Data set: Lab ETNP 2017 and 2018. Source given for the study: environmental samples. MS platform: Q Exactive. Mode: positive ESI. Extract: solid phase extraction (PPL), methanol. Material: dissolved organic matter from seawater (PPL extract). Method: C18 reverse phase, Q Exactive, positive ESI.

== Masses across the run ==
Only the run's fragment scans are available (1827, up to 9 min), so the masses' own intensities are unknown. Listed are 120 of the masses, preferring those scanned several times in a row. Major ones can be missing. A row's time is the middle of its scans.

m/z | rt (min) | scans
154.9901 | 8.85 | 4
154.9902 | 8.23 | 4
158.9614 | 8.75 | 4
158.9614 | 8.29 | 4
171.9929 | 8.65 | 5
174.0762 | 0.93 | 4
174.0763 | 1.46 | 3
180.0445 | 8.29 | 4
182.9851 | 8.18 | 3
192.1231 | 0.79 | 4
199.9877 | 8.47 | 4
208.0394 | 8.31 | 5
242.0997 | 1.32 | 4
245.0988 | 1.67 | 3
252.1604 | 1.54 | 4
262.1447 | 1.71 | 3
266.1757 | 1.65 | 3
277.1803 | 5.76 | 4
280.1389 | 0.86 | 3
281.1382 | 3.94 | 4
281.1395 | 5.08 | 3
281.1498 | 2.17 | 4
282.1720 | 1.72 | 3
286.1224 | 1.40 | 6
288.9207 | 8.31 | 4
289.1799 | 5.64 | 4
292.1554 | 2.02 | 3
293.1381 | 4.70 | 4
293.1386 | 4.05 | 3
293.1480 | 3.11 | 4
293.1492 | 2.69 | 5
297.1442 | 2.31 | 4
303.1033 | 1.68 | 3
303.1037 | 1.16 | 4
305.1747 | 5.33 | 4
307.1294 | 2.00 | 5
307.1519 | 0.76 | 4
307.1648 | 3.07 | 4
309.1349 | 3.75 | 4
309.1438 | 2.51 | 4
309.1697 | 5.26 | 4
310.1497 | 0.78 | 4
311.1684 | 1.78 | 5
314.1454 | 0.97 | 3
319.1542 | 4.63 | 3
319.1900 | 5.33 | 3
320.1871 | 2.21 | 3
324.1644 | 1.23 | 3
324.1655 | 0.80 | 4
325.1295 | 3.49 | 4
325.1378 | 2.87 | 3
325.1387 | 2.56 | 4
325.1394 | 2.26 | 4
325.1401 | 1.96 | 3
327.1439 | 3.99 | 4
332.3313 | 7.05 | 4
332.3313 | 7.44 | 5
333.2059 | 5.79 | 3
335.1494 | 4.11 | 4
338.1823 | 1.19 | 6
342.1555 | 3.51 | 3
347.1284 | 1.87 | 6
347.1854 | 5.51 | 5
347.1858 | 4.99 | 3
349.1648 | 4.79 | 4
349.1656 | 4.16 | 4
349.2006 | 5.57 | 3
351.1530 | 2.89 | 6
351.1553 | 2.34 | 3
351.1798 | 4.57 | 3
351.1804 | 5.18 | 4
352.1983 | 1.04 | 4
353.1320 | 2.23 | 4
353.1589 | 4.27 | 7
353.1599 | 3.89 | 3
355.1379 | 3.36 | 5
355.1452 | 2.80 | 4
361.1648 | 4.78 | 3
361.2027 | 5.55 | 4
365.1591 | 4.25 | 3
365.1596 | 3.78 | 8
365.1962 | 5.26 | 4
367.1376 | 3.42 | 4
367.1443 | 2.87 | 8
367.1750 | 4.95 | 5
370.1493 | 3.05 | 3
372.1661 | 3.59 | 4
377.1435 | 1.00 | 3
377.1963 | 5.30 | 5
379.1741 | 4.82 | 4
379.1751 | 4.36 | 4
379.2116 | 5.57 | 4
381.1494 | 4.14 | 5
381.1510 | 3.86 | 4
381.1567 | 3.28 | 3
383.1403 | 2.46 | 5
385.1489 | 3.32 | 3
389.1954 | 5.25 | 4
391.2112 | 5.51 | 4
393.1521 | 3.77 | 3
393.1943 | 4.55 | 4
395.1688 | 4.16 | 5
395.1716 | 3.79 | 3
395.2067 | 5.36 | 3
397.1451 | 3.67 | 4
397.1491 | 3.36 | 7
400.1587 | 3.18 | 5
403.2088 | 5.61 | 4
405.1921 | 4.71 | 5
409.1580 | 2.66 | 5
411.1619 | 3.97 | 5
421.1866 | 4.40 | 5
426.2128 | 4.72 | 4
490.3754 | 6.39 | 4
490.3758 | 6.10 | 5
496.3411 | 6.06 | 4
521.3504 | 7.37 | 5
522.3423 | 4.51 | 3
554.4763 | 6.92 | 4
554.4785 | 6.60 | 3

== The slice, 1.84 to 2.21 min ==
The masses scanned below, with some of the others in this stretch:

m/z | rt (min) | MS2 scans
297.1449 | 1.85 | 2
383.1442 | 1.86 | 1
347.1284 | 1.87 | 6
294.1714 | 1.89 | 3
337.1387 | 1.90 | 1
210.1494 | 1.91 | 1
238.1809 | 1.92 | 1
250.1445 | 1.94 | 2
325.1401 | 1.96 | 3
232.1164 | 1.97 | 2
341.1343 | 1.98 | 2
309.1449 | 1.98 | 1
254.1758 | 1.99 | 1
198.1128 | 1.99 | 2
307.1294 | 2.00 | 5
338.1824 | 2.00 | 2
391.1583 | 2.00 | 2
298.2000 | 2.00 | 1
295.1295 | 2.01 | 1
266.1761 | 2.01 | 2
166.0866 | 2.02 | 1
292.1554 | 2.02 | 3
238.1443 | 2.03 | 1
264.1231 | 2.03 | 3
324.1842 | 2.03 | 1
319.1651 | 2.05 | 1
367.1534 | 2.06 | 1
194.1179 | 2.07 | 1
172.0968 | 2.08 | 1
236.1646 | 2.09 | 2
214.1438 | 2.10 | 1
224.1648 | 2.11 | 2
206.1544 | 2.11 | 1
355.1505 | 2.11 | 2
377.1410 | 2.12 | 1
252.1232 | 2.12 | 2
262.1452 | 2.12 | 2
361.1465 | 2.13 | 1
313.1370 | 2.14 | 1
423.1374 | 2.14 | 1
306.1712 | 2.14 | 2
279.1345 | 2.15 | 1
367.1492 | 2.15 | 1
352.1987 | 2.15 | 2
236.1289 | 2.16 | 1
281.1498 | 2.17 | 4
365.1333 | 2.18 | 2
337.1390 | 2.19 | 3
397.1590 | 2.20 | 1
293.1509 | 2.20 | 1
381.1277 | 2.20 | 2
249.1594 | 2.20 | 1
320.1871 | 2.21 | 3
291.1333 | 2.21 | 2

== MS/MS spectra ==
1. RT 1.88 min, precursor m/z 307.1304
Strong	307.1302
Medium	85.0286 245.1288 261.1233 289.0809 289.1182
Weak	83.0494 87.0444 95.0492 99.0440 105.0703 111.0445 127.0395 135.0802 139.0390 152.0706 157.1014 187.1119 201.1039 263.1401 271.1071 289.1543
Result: Best ion formula, uncertain: C15H19N2O5+. This scan alone may not settle the call.
Peak formulas, by exact mass:
- 307.1302 = C15H19N2O5+ (precursor)
- 289.1182 = C15H17N2O4+ loss of H2O
- 271.1071 = C15H15N2O3+ loss of 2 H2O
- 263.1401 = C14H19N2O3+ loss of CO2
- 261.1233 = C14H17N2O3+ loss of CH2O2
- 245.1288 = C14H17N2O2+ loss of CH2O3
- 187.1119 = C13H15O+
- 157.1014 = C12H13+
- 152.0706 = C8H10NO2+
- 139.0390 = C7H7O3+
- 135.0802 = C9H11O+
- 127.0395 = C6H7O3+
- 111.0445 = C6H7O2+
- 105.0703 = C8H9+
- 99.0440 = C5H7O2+
- 95.0492 = C6H7O+
- 87.0444 = C4H7O2+
- 85.0286 = C4H5O2+
- 83.0494 = C5H7O+

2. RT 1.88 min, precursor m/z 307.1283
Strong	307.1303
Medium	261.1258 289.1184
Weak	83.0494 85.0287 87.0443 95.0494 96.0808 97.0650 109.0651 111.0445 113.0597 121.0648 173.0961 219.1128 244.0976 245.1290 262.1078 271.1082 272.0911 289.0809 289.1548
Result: Best ion formula, uncertain: C15H19N2O5+.
Peak formulas, by exact mass:
- 307.1303 = C15H19N2O5+ (precursor)
- 289.1184 = C15H17N2O4+ loss of H2O
- 272.0911 = C15H14NO4+ loss of H2O + NH3
- 271.1082 = C15H15N2O3+ loss of 2 H2O
- 262.1078 = C14H16NO4+ loss of CH3NO
- 245.1290 = C14H17N2O2+ loss of CH2O3
- 244.0976 = C14H14NO3+ loss of CH5NO2
- 219.1128 = C12H15N2O2+ loss of C3H4O3
- 173.0961 = C12H13O+
- 121.0648 = C8H9O+
- 113.0597 = C6H9O2+
- 111.0445 = C6H7O2+
- 109.0651 = C7H9O+
- 97.0650 = C6H9O+
- 96.0808 = C6H10N+
- 95.0494 = C6H7O+
- 87.0443 = C4H7O2+
- 85.0287 = C4H5O2+
- 83.0494 = C5H7O+

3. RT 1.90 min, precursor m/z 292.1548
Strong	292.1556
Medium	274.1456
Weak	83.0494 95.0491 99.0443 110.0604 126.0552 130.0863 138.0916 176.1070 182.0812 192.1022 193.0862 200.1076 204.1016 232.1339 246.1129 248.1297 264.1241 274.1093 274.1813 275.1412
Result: Best ion formula, uncertain: C16H22NO4+.
Peak formulas, by exact mass:
- 292.1556 = C16H22NO4+ (precursor)
- 264.1241 = C14H18NO4+ loss of C2H4
- 246.1129 = C14H16NO3+ loss of C2H6O
- 232.1339 = C14H18NO2+ loss of C2H4O2
- 204.1016 = C12H14NO2+ loss of C4H8O2
- 200.1076 = C13H14NO+ loss of C3H8O3
- 193.0862 = C11H13O3+ loss of C5H9NO
- 192.1022 = C11H14NO2+
- 182.0812 = C9H12NO3+
- 176.1070 = C11H14NO+
- 138.0916 = C8H12NO+
- 130.0863 = C6H12NO2+
- 126.0552 = C6H8NO2+
- 110.0604 = C6H8NO+
- 99.0443 = C5H7O2+
- 95.0491 = C6H7O+
- 83.0494 = C5H7O+

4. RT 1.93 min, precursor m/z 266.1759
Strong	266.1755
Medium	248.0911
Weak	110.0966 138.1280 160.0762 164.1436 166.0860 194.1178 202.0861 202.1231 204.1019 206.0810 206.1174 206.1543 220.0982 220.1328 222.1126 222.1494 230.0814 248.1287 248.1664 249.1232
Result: Best ion formula, uncertain: C15H24NO3+. This scan alone may not settle the call.
Candidates for C15H23NO3 [M+H]+, with the chance of each:
- Etilefrine pivalate, CCNCC(O)c1cccc(OC(=O)C(C)(C)C)c1, p=0.13
- not listed, p=0.87
Peak formulas, by exact mass:
- 266.1755 = C15H24NO3+ (precursor)
- 222.1494 = C13H20NO2+ loss of C2H4O
- 222.1126 = C12H16NO3+ loss of C3H8
- 220.1328 = C13H18NO2+ loss of C2H6O
- 206.1543 = C13H20NO+ loss of C2H4O2
- 206.1174 = C12H16NO2+ loss of C3H8O
- 204.1019 = C12H14NO2+
- 202.1231 = C13H16NO+
- 194.1178 = C11H16NO2+ loss of C4H8O
- 166.0860 = C9H12NO2+
- 164.1436 = C11H18N+
- 138.1280 = C9H16N+
- 110.0966 = C7H12N+

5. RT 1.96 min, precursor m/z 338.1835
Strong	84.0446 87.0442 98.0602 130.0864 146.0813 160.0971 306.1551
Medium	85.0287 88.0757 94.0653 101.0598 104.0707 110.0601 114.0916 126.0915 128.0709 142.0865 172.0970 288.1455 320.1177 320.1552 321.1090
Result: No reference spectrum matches. Formula: undetermined. Small ions: 172.0970 C8H14NO3+, 160.0971 C7H14NO3+, 146.0813 C6H12NO3+, 142.0865 C7H12NO2+, 130.0864 C6H12NO2+, 128.0709 C6H10NO2+, 126.0915 C7H12NO+, 114.0916 C6H12NO+, 110.0601 C6H8NO+, 104.0707 C4H10NO2+, 101.0598 C5H9O2+, 98.0602 C5H8NO+, 94.0653 C6H8N+, 88.0757 C4H10NO+, 87.0442 C4H7O2+, 85.0287 C4H5O2+, 84.0446 C4H6NO+.

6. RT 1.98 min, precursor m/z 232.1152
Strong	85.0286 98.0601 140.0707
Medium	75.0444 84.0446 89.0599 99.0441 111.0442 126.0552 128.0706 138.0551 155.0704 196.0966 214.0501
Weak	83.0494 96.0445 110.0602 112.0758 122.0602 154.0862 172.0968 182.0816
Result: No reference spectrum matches. Tentative formulas, best first: C8H19NNaO5+, score 0.13. Small ions: 89.0599 C4H9O2+, 75.0444 C3H7O2+.

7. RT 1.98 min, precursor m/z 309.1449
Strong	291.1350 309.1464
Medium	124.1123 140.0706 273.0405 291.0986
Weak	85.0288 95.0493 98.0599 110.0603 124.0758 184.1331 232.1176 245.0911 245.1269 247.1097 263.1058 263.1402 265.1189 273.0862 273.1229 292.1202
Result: The ion is C15H21N2O5+. This scan alone may not settle the call.
Peak formulas, by exact mass:
- 309.1464 = C15H21N2O5+ (precursor)
- 291.1350 = C15H19N2O4+ loss of H2O
- 273.1229 = C15H17N2O3+ loss of 2 H2O
- 265.1189 = C13H17N2O4+ loss of C2H4O
- 263.1402 = C14H19N2O3+ loss of CH2O2
- 245.0911 = C13H13N2O3+
- 232.1176 = C10H18NO5+ loss of C5H3N
- 184.1331 = C10H18NO2+
- 140.0706 = C7H10NO2+
- 124.1123 = C8H14N+
- 124.0758 = C7H10NO+
- 110.0603 = C6H8NO+
- 98.0599 = C5H8NO+
- 95.0493 = C6H7O+
- 85.0288 = C4H5O2+

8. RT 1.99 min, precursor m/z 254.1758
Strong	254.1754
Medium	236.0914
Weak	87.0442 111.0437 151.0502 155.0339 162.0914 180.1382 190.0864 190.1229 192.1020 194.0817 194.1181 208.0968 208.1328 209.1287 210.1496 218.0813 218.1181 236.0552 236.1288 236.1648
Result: Best ion formula, uncertain: C14H24NO3+. This ion alone may not settle the call.

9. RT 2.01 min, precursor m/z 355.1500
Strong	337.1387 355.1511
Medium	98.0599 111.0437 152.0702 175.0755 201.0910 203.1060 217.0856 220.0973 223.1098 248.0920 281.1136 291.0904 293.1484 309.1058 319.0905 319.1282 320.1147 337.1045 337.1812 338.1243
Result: Best ion formula, uncertain: C16H23N2O7+.
Peak formulas, by exact mass:
- 355.1511 = C16H23N2O7+ (precursor)
- 338.1243 = C16H20NO7+ loss of NH3
- 337.1387 = C16H21N2O6+ loss of H2O
- 319.1282 = C16H19N2O5+ loss of 2 H2O
- 281.1136 = C13H17N2O5+ loss of C3H6O2
- 248.0920 = C13H14NO4+
- 220.0973 = C12H14NO3+
- 217.0856 = C13H13O3+
- 203.1060 = C13H15O2+
- 201.0910 = C13H13O2+
- 175.0755 = C11H11O2+
- 152.0702 = C8H10NO2+
- 111.0437 = C6H7O2+
- 98.0599 = C5H8NO+

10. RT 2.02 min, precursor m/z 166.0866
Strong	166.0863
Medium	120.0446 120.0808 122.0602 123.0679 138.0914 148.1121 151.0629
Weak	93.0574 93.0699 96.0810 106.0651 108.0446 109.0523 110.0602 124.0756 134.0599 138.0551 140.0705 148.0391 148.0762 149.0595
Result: The ion is C9H12NO2+.
Peak formulas, by exact mass:
- 166.0863 = C9H12NO2+ (precursor)
- 151.0629 = C8H9NO2+•
- 149.0595 = C9H9O2+ loss of NH3
- 148.0762 = C9H10NO+ loss of H2O
- 140.0705 = C7H10NO2+ loss of C2H2
- 138.0914 = C8H12NO+ loss of CO
- 138.0551 = C7H8NO2+ loss of C2H4
- 134.0599 = C8H8NO+ loss of CH4O
- 124.0756 = C7H10NO+ loss of C2H2O
- 123.0679 = C7H9NO+•
- 122.0602 = C7H8NO+ loss of C2H4O
- 120.0808 = C8H10N+ loss of CH2O2
- 120.0446 = C7H6NO+ loss of C2H6O
- 110.0602 = C6H8NO+ loss of C3H4O
- 108.0446 = C6H6NO+ loss of C3H6O
- 106.0651 = C7H8N+ loss of C2H4O2
- 96.0810 = C6H10N+ loss of C3H2O2
- 93.0699 = C7H9+ loss of C2H3NO2

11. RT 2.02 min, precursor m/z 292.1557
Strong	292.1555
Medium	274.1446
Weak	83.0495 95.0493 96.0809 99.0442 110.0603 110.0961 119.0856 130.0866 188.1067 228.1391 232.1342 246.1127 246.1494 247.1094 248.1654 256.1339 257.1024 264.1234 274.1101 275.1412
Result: Best ion formula, uncertain: C16H22NO4+. This scan alone may not settle the call.
Peak formulas, by exact mass:
- 292.1555 = C16H22NO4+ (precursor)
- 274.1446 = C16H20NO3+ loss of H2O
- 264.1234 = C14H18NO4+ loss of C2H4
- 256.1339 = C16H18NO2+ loss of 2 H2O
- 248.1654 = C15H22NO2+ loss of CO2
- 246.1494 = C15H20NO2+ loss of CH2O2
- 246.1127 = C14H16NO3+ loss of C2H6O
- 232.1342 = C14H18NO2+ loss of C2H4O2
- 228.1391 = C15H18NO+ loss of CH2O2 + H2O
- 188.1067 = C12H14NO+
- 130.0866 = C6H12NO2+
- 119.0856 = C9H11+
- 110.0961 = C7H12N+
- 110.0603 = C6H8NO+
- 99.0442 = C5H7O2+
- 96.0809 = C6H10N+
- 95.0493 = C6H7O+
- 83.0495 = C5H7O+

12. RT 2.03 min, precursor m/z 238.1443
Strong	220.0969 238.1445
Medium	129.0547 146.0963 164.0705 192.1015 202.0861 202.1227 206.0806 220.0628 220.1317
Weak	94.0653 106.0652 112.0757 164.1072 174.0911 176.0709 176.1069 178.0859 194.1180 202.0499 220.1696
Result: The ion is C13H20NO3+.

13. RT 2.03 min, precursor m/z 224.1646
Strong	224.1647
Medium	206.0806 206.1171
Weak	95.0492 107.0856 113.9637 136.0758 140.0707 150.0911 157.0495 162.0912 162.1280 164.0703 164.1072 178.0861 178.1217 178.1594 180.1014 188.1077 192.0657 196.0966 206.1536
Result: Best ion formula, uncertain: C13H22NO2+.

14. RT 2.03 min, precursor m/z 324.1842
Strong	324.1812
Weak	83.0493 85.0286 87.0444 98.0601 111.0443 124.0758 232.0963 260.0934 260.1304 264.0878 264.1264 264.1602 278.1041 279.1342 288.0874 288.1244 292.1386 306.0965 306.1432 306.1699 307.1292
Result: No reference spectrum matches. Formula: undetermined. Small ions: 124.0758 C7H10NO+, 111.0443 C6H7O2+, 98.0601 C5H8NO+, 87.0444 C4H7O2+, 85.0286 C4H5O2+, 83.0493 C5H7O+.

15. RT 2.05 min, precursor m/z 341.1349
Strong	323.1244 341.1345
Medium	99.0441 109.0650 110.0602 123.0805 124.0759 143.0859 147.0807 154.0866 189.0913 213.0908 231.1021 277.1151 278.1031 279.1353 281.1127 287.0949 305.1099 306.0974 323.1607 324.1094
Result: Best ion formula, uncertain: C15H21N2O7+.
Peak formulas, by exact mass:
- 341.1345 = C15H21N2O7+ (precursor)
- 323.1244 = C15H19N2O6+ loss of H2O
- 306.0974 = C15H16NO6+ loss of H2O + NH3
- 281.1127 = C13H17N2O5+ loss of C2H4O2
- 278.1031 = C14H16NO5+ loss of CH5NO2
- 231.1021 = C14H15O3+
- 213.0908 = C14H13O2+
- 189.0913 = C12H13O2+
- 154.0866 = C8H12NO2+
- 147.0807 = C10H11O+
- 143.0859 = C11H11+
- 124.0759 = C7H10NO+
- 123.0805 = C8H11O+
- 110.0602 = C6H8NO+
- 109.0650 = C7H9O+
- 99.0441 = C5H7O2+

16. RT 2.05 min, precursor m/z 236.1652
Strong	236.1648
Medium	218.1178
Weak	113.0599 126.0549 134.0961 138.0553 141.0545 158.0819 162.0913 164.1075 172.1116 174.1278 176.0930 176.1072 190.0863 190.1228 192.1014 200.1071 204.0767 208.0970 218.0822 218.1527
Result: Best ion formula, uncertain: C14H22NO2+.

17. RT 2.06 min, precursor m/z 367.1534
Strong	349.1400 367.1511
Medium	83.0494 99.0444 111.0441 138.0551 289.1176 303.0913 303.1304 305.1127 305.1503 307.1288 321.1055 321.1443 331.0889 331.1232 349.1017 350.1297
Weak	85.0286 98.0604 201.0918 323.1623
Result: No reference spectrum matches. Formula: undetermined. Small ions: 138.0551 C7H8NO2+, 111.0441 C6H7O2+, 99.0444 C5H7O2+, 98.0604 C5H8NO+, 85.0286 C4H5O2+, 83.0494 C5H7O+.

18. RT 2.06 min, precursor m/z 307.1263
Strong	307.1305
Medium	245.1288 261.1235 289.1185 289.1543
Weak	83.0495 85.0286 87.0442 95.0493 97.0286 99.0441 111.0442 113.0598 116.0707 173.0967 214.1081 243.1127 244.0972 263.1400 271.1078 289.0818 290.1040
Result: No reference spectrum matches. Formula: undetermined. Small ions: 116.0707 C5H10NO2+, 113.0598 C6H9O2+, 111.0442 C6H7O2+, 99.0441 C5H7O2+, 97.0286 C5H5O2+, 95.0493 C6H7O+, 87.0442 C4H7O2+, 85.0286 C4H5O2+, 83.0495 C5H7O+.

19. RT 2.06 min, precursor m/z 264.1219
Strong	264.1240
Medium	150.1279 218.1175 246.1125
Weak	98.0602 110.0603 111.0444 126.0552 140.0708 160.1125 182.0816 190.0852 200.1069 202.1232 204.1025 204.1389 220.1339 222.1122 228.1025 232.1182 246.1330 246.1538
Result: Best ion formula, uncertain: C14H18NO4+.
Peak formulas, by exact mass:
- 264.1240 = C14H18NO4+ (precursor)
- 246.1125 = C14H16NO3+ loss of H2O
- 228.1025 = C14H14NO2+ loss of 2 H2O
- 222.1122 = C12H16NO3+ loss of C2H2O
- 220.1339 = C13H18NO2+ loss of CO2
- 218.1175 = C13H16NO2+ loss of CH2O2
- 204.1025 = C12H14NO2+ loss of C2H4O2
- 202.1232 = C13H16NO+ loss of CH2O3
- 200.1069 = C13H14NO+ loss of CH2O2 + H2O
- 182.0816 = C9H12NO3+ loss of C5H6O
- 160.1125 = C11H14N+
- 150.1279 = C10H16N+
- 140.0708 = C7H10NO2+
- 126.0552 = C6H8NO2+
- 111.0444 = C6H7O2+
- 110.0603 = C6H8NO+
- 98.0602 = C5H8NO+

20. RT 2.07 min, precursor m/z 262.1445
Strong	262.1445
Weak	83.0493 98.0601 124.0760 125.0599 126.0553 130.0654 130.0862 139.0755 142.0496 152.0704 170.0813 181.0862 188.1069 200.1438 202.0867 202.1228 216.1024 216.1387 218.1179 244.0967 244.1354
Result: Best ion formula, uncertain: C15H20NO3+.
Peak formulas, by exact mass:
- 262.1445 = C15H20NO3+ (precursor)
- 218.1179 = C13H16NO2+ loss of C2H4O
- 216.1387 = C14H18NO+ loss of CH2O2
- 216.1024 = C13H14NO2+ loss of C2H6O
- 202.1228 = C13H16NO+ loss of C2H4O2
- 202.0867 = C12H12NO2+ loss of C3H8O
- 200.1438 = C14H18N+ loss of CH2O3
- 188.1069 = C12H14NO+ loss of C3H6O2
- 181.0862 = C10H13O3+ loss of C5H7N
- 170.0813 = C8H12NO3+ loss of C7H8
- 152.0704 = C8H10NO2+
- 142.0496 = C6H8NO3+
- 139.0755 = C8H11O2+
- 130.0862 = C6H12NO2+
- 130.0654 = C9H8N+
- 126.0553 = C6H8NO2+
- 125.0599 = C7H9O2+
- 124.0760 = C7H10NO+
- 98.0601 = C5H8NO+
- 83.0493 = C5H7O+

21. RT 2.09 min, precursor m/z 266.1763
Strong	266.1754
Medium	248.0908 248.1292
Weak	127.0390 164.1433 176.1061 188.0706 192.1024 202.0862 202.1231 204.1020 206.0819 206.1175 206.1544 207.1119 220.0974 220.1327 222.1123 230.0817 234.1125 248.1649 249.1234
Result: Best ion formula, uncertain: C15H24NO3+.

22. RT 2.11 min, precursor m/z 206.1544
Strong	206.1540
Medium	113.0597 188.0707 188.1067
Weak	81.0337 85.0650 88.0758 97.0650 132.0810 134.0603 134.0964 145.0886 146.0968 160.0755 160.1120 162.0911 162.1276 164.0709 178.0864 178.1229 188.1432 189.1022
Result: Best ion formula, uncertain: C13H20NO+.

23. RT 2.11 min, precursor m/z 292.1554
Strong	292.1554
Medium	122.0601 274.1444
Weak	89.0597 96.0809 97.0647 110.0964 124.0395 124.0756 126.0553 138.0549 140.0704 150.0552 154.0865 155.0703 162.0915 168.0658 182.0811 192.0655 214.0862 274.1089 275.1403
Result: Best ion formula, uncertain: C16H22NO4+. This scan alone may not settle the call.
Peak formulas, by exact mass:
- 292.1554 = C16H22NO4+ (precursor)
- 274.1444 = C16H20NO3+ loss of H2O
- 214.0862 = C13H12NO2+
- 192.0655 = C10H10NO3+
- 182.0811 = C9H12NO3+
- 168.0658 = C8H10NO3+
- 162.0915 = C10H12NO+
- 155.0703 = C8H11O3+
- 154.0865 = C8H12NO2+
- 150.0552 = C8H8NO2+
- 140.0704 = C7H10NO2+
- 138.0549 = C7H8NO2+
- 126.0553 = C6H8NO2+
- 124.0756 = C7H10NO+
- 124.0395 = C6H6NO2+
- 122.0601 = C7H8NO+
- 110.0964 = C7H12N+
- 97.0647 = C6H9O+
- 96.0809 = C6H10N+

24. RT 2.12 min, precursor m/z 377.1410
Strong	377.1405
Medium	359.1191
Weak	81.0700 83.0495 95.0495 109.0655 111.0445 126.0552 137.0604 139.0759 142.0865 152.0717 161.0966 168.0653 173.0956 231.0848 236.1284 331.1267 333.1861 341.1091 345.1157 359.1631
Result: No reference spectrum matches. Formula: undetermined. Precursor loses CH4O to 345.1157. Small ions: 142.0865 C7H12NO2+, 139.0759 C8H11O2+, 137.0604 C8H9O2+, 126.0552 C6H8NO2+, 111.0445 C6H7O2+, 109.0655 C7H9O+, 95.0495 C6H7O+, 83.0495 C5H7O+, 81.0700 C6H9+.

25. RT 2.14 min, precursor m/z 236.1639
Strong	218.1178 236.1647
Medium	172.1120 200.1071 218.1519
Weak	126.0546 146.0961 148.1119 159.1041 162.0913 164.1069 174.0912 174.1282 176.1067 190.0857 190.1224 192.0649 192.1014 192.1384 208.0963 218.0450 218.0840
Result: Best ion formula, uncertain: C14H22NO2+.

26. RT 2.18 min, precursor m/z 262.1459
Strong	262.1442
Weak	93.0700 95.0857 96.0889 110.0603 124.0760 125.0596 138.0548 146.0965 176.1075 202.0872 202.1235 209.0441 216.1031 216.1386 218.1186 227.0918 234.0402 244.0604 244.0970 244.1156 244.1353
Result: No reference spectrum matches. Formula: undetermined. Precursor loses H2O to 244.1353, C2H6O to 216.1031. Small ions: 124.0760 C7H10NO+, 110.0603 C6H8NO+, 95.0857 C7H11+, 93.0700 C7H9+.

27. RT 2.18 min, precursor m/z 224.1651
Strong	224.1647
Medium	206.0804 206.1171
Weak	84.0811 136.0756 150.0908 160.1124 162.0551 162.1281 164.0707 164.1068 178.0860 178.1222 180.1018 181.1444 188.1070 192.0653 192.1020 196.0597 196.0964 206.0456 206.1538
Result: Best ion formula, uncertain: C13H22NO2+.

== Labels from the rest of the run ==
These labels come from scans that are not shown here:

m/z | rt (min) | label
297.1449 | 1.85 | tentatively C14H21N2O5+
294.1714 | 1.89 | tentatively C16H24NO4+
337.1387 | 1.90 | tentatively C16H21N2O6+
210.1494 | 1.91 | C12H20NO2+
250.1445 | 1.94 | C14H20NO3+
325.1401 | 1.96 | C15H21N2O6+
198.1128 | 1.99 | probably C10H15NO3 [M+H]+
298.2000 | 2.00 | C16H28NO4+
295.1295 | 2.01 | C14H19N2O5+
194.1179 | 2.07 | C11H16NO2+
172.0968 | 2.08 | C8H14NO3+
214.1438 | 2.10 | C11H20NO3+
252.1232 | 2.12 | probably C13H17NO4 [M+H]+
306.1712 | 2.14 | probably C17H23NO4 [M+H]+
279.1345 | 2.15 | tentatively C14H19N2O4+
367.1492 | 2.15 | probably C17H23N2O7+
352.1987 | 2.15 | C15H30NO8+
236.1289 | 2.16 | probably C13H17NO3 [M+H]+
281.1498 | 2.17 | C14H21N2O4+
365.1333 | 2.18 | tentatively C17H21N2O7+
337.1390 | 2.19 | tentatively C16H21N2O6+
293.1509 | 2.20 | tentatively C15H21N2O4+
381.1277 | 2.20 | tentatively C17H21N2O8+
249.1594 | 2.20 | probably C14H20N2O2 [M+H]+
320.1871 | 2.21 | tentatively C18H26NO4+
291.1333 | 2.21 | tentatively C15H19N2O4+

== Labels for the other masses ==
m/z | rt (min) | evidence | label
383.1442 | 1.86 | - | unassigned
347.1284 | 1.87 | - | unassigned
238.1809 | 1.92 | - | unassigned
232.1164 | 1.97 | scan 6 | unassigned
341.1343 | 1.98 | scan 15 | tentatively C15H21N2O7+
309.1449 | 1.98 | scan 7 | probably C15H21N2O5+
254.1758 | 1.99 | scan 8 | tentatively C14H24NO3+
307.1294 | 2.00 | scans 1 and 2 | tentatively C15H19N2O5+
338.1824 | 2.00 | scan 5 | unassigned
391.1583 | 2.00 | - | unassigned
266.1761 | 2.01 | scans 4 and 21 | tentatively C15H24NO3+
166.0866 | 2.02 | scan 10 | C9H12NO2+
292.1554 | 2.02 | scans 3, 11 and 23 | tentatively C16H22NO4+
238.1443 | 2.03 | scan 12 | probably C13H20NO3+
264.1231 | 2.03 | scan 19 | tentatively C14H18NO4+
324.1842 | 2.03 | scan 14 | unassigned
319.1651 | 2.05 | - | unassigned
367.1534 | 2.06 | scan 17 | unassigned
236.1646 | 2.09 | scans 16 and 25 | tentatively C14H22NO2+
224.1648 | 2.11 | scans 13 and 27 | tentatively C13H22NO2+
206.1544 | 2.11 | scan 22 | tentatively C13H20NO+
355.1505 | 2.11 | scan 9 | tentatively C16H23N2O7+
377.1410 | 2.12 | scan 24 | unassigned
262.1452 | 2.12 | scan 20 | tentatively C15H20NO3+
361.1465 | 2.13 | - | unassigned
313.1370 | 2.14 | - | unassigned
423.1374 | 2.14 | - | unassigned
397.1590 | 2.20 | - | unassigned